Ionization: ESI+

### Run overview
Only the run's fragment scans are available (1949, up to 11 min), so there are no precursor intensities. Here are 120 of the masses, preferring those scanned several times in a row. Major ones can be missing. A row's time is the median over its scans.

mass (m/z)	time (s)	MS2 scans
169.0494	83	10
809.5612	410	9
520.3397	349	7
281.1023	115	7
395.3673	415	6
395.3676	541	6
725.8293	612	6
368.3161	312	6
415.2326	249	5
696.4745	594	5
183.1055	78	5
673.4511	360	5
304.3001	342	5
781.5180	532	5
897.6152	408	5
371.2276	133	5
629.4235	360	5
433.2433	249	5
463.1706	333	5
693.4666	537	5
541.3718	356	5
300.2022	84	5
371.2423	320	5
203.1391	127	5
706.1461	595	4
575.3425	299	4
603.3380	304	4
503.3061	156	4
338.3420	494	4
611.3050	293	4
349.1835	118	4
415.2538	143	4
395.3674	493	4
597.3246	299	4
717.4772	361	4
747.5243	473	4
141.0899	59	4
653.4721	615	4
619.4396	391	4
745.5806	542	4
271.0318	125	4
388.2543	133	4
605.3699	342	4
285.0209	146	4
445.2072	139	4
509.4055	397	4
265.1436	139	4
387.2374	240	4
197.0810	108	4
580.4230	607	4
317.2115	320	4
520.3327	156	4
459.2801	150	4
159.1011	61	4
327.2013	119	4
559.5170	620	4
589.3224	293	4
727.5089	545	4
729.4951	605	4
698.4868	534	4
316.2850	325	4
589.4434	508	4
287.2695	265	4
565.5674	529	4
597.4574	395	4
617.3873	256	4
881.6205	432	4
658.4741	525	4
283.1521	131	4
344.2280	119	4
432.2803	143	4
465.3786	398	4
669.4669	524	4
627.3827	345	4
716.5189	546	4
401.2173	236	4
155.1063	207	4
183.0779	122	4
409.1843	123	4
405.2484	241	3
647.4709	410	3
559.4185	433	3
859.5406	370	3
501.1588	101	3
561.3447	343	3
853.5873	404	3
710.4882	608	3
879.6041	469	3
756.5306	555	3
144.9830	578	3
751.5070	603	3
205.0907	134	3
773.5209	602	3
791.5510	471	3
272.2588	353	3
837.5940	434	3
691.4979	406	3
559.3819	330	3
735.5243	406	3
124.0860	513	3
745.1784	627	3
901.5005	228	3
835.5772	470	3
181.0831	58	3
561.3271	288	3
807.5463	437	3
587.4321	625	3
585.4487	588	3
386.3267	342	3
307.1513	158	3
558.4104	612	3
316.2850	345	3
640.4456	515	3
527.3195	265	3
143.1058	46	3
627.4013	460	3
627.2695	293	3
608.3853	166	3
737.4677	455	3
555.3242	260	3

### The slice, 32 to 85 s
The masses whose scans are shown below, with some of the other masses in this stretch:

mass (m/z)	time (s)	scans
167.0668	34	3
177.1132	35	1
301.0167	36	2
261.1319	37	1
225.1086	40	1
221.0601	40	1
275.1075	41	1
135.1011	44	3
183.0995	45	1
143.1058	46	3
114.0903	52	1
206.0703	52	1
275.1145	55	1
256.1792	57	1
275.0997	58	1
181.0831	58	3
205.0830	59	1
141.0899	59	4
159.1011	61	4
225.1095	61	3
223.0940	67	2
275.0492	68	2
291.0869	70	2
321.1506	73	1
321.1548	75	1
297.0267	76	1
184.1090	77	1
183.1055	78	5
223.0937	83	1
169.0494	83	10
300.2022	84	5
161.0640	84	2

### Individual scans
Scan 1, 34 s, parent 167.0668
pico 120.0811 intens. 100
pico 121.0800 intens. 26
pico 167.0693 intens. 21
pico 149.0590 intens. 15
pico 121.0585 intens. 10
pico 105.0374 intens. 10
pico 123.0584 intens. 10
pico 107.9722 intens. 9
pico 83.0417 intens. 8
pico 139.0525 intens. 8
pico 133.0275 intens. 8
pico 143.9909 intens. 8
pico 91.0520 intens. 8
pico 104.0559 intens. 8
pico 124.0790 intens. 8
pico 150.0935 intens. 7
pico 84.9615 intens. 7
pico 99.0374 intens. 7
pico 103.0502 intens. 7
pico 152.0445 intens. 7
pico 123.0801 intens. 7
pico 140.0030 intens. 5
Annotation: Small ions: 152.0445 C6H6N3O2+, 103.0502 C3H7N2O2+.

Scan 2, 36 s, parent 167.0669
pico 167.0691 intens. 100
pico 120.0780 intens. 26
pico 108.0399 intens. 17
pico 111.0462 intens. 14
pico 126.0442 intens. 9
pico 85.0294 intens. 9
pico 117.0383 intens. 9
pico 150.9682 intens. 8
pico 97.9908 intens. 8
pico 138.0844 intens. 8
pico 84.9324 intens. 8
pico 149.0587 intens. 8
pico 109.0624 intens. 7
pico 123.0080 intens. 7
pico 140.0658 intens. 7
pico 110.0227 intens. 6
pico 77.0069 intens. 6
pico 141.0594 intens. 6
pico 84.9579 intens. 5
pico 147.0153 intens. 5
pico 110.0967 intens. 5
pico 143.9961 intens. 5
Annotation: Small ions: 110.0227 C5H4NO2+.

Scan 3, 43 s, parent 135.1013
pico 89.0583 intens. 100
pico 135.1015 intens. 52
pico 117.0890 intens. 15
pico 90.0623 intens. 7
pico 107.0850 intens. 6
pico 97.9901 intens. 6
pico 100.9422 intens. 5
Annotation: Ion formula C6H15O3+; adduct and structure open. This scan alone may not settle the call.

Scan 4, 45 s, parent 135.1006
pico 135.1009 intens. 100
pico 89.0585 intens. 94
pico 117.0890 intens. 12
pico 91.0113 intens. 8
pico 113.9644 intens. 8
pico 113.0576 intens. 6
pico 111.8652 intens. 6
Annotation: Neutral losses: H2O to 117.0890, C2H6O to 89.0585.

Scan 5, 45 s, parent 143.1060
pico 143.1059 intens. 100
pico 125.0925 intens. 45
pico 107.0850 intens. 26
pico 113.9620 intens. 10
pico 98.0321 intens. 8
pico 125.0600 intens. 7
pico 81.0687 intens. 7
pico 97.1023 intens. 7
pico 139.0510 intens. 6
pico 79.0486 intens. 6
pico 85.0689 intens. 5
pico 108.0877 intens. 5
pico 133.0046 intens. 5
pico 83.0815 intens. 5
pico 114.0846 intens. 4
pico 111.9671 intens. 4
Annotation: Ion formula probably C8H15O2+. This scan alone may not settle the call.

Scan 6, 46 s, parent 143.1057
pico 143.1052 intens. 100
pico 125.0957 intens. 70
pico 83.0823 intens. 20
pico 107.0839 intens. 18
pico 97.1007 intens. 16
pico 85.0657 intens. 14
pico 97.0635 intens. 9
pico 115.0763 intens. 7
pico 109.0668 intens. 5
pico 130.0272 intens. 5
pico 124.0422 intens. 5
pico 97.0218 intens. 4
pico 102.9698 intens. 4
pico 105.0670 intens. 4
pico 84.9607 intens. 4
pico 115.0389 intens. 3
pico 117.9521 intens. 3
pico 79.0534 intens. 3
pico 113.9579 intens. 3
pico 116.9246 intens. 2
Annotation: Neutral losses: H2O to 125.0957, 2 H2O to 107.0839, CH2O2 to 97.1007, C2H6O to 97.0635. Small ions: 125.0957 C8H13O+, 97.1007 C7H13+.

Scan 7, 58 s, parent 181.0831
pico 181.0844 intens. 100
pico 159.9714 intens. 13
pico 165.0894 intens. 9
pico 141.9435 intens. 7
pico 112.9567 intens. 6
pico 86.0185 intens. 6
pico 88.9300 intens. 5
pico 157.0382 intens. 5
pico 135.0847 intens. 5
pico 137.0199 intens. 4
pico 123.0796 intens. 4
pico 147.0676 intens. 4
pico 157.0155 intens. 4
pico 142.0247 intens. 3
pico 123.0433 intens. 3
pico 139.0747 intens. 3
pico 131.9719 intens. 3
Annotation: Ion formula probably C8H14NaO3+. This scan alone may not settle the call.

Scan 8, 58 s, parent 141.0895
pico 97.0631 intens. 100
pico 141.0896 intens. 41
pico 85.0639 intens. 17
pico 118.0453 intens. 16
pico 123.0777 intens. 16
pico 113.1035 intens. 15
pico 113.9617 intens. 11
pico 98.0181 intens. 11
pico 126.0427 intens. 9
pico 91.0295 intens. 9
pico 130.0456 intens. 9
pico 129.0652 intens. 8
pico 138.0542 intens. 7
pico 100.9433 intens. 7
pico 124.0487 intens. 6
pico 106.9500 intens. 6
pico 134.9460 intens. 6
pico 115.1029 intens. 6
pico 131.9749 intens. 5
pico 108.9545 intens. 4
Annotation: Neutral losses: H2O to 123.0777.

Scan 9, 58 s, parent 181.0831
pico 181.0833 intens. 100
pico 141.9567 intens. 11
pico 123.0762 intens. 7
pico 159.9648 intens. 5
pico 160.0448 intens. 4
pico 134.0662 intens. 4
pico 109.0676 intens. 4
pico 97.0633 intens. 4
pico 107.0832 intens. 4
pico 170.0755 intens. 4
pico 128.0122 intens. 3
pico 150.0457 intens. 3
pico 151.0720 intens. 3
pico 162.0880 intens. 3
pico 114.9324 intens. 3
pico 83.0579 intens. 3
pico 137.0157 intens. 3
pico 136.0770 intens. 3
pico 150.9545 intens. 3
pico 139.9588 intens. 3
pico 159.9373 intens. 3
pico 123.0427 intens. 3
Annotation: Ion formula probably C8H14NaO3+. This scan alone may not settle the call.

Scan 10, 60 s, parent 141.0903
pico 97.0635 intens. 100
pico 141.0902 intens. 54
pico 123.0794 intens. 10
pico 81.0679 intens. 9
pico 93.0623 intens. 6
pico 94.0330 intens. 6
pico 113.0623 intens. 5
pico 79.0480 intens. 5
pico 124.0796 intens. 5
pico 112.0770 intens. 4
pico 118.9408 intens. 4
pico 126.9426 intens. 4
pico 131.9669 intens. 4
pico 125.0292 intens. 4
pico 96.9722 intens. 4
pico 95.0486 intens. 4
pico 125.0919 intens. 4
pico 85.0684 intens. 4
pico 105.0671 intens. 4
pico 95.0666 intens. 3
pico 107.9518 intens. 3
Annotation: Ion formula C8H13O2+; adduct and structure open. This scan alone may not settle the call.
Assigned peaks: 97.0635 = C6H9O+; 123.0794 = C8H11O+; 141.0902 = precursor

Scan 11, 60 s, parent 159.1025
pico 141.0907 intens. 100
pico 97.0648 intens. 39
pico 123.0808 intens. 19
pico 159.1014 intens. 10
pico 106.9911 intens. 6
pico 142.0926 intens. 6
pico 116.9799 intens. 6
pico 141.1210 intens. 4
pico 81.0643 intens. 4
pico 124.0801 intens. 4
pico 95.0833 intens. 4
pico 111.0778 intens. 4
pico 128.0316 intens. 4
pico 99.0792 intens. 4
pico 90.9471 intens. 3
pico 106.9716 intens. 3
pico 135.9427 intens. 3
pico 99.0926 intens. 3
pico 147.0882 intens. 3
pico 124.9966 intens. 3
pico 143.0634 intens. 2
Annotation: Neutral losses: H2O to 141.0907, 2 H2O to 123.0808. Small ions: 141.0907 C8H13O2+, 97.0648 C6H9O+.

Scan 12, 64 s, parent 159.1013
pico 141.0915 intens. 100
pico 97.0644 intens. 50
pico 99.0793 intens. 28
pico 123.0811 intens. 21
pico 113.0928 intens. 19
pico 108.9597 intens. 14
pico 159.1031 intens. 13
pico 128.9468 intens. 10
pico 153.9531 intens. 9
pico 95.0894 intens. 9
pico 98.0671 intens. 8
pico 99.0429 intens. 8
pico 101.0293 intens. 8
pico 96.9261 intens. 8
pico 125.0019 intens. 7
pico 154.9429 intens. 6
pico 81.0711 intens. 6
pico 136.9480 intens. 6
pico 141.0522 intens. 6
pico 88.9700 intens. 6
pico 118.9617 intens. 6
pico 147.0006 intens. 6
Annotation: C8H15O3+; most likely C8H14O3 as [M+H]+. No structure assigned. This scan alone may not settle the call.
Assigned peaks: 97.0644 = C6H9O+; 99.0429 = C5H7O2+; 99.0793 = C6H11O+; 141.0915 = C8H13O2+

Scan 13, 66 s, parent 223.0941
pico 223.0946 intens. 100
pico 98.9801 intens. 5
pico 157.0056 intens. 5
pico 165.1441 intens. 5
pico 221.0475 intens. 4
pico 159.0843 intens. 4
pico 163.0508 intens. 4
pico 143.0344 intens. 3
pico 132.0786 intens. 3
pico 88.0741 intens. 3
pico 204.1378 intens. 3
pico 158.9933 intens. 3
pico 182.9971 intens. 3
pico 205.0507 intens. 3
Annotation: Ion formula probably C10H16NaO4+. This scan alone may not settle the call.

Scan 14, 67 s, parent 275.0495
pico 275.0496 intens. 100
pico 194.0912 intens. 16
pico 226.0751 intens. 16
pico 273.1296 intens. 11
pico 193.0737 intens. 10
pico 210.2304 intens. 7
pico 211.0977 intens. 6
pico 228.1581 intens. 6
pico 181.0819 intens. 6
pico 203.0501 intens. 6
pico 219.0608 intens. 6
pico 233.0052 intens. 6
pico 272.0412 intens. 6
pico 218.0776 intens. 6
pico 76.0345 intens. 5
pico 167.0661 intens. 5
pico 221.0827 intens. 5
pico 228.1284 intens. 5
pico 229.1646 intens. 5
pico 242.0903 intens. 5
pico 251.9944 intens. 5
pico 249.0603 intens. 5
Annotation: No confident match or formula.

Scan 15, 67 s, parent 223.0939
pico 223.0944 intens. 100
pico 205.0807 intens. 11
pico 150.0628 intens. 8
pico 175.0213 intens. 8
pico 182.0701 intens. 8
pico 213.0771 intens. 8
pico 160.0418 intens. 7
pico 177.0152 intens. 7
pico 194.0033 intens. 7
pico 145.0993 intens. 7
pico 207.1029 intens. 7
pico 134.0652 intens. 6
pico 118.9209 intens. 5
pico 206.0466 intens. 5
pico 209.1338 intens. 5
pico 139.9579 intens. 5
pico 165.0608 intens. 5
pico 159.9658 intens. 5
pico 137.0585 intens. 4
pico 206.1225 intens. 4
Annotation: Ion formula probably C10H16NaO4+. This scan alone may not settle the call.

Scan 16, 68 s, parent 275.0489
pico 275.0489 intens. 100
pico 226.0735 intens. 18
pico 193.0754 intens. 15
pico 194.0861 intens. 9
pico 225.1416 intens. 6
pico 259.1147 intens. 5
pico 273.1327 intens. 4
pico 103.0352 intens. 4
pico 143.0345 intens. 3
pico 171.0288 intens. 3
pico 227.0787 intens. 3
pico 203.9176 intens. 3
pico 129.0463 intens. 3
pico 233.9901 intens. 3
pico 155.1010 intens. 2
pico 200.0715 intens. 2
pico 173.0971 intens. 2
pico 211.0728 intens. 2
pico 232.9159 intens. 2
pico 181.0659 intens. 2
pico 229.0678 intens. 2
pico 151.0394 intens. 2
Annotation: Tentatively Ensulizole, O=S(=O)(O)c1ccc2nc(-c3ccccc3)[nH]c2c1 (C13H10N2O3S, [M+H]+).

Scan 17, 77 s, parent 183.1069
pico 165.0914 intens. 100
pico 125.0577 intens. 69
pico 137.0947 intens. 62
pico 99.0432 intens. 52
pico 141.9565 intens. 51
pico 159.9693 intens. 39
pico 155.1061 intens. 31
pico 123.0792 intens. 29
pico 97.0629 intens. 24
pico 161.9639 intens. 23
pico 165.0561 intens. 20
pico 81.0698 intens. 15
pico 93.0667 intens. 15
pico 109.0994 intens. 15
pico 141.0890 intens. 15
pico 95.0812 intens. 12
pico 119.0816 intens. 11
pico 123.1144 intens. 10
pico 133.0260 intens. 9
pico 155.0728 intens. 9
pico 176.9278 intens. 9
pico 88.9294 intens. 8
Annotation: Unassigned.

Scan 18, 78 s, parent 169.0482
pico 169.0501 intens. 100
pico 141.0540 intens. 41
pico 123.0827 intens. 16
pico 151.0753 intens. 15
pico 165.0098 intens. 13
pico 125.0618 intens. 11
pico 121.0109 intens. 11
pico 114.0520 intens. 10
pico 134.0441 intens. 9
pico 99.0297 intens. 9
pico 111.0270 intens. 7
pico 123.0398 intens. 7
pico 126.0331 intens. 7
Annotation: Neutral losses: CO to 141.0540.

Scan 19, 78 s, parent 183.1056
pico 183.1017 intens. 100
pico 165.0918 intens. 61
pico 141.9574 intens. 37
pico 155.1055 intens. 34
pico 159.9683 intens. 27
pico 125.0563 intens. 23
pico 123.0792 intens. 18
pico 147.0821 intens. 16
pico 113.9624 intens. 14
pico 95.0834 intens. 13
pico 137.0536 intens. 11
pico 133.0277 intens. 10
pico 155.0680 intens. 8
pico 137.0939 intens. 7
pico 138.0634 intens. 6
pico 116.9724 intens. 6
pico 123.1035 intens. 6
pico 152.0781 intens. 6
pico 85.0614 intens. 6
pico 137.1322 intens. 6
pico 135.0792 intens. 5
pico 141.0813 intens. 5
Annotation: Small ions: 137.1322 C10H17+.

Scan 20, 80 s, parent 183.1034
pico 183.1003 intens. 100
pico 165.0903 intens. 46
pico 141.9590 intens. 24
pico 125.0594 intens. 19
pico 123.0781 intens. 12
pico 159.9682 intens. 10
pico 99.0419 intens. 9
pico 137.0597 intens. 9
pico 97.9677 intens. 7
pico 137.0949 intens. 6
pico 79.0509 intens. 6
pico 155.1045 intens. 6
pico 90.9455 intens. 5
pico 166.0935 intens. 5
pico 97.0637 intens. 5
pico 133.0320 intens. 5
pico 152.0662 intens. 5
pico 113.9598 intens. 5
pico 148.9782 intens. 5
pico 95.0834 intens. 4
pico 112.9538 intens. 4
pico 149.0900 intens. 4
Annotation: Small ions: 137.0597 C8H9O2+.

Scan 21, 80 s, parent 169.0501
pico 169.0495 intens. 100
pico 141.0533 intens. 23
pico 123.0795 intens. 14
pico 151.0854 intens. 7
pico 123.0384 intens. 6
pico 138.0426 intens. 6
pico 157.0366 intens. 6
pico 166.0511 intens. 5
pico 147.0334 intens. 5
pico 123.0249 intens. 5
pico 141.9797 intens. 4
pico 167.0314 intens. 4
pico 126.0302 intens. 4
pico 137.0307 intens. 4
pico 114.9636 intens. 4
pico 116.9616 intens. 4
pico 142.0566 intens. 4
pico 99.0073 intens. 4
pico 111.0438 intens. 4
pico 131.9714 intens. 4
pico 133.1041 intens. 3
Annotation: Ion formula C8H9O4+; adduct and structure open. This scan alone may not settle the call.

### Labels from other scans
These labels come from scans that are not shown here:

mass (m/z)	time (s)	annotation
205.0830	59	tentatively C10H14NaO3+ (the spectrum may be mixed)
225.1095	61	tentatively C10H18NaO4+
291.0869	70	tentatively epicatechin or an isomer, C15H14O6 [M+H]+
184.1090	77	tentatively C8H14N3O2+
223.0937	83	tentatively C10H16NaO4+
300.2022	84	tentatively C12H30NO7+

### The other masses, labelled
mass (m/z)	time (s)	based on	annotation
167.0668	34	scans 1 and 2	unlabelled
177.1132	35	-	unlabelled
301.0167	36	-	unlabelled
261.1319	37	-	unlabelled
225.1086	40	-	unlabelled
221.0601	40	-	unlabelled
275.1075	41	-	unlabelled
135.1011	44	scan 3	probably C6H15O3+
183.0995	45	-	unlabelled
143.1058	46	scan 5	tentatively C8H15O2+
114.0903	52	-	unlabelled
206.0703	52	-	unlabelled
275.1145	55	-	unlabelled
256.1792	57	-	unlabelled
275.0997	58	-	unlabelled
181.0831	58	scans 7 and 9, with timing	probably [M+Na]+ of the molecule that gives 159.1011 (C8H14O3)
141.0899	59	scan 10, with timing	probably [M+H-H2O]+ of the molecule that gives 159.1011 (C8H14O3)
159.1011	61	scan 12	probably C8H14O3 [M+H]+
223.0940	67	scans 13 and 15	tentatively C10H16NaO4+
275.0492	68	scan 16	tentatively Ensulizole, C13H10N2O3S [M+H]+, usually a lab contaminant
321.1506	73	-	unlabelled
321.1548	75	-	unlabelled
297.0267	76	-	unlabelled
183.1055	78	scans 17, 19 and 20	unlabelled
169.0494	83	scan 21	probably C8H9O4+
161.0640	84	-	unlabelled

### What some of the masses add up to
- At 61 s, 3 masses probably come from one molecule, C8H14O3: 159.1011 [M+H]+, 181.0831 [M+Na]+ and 141.0899 [M+H-H2O]+.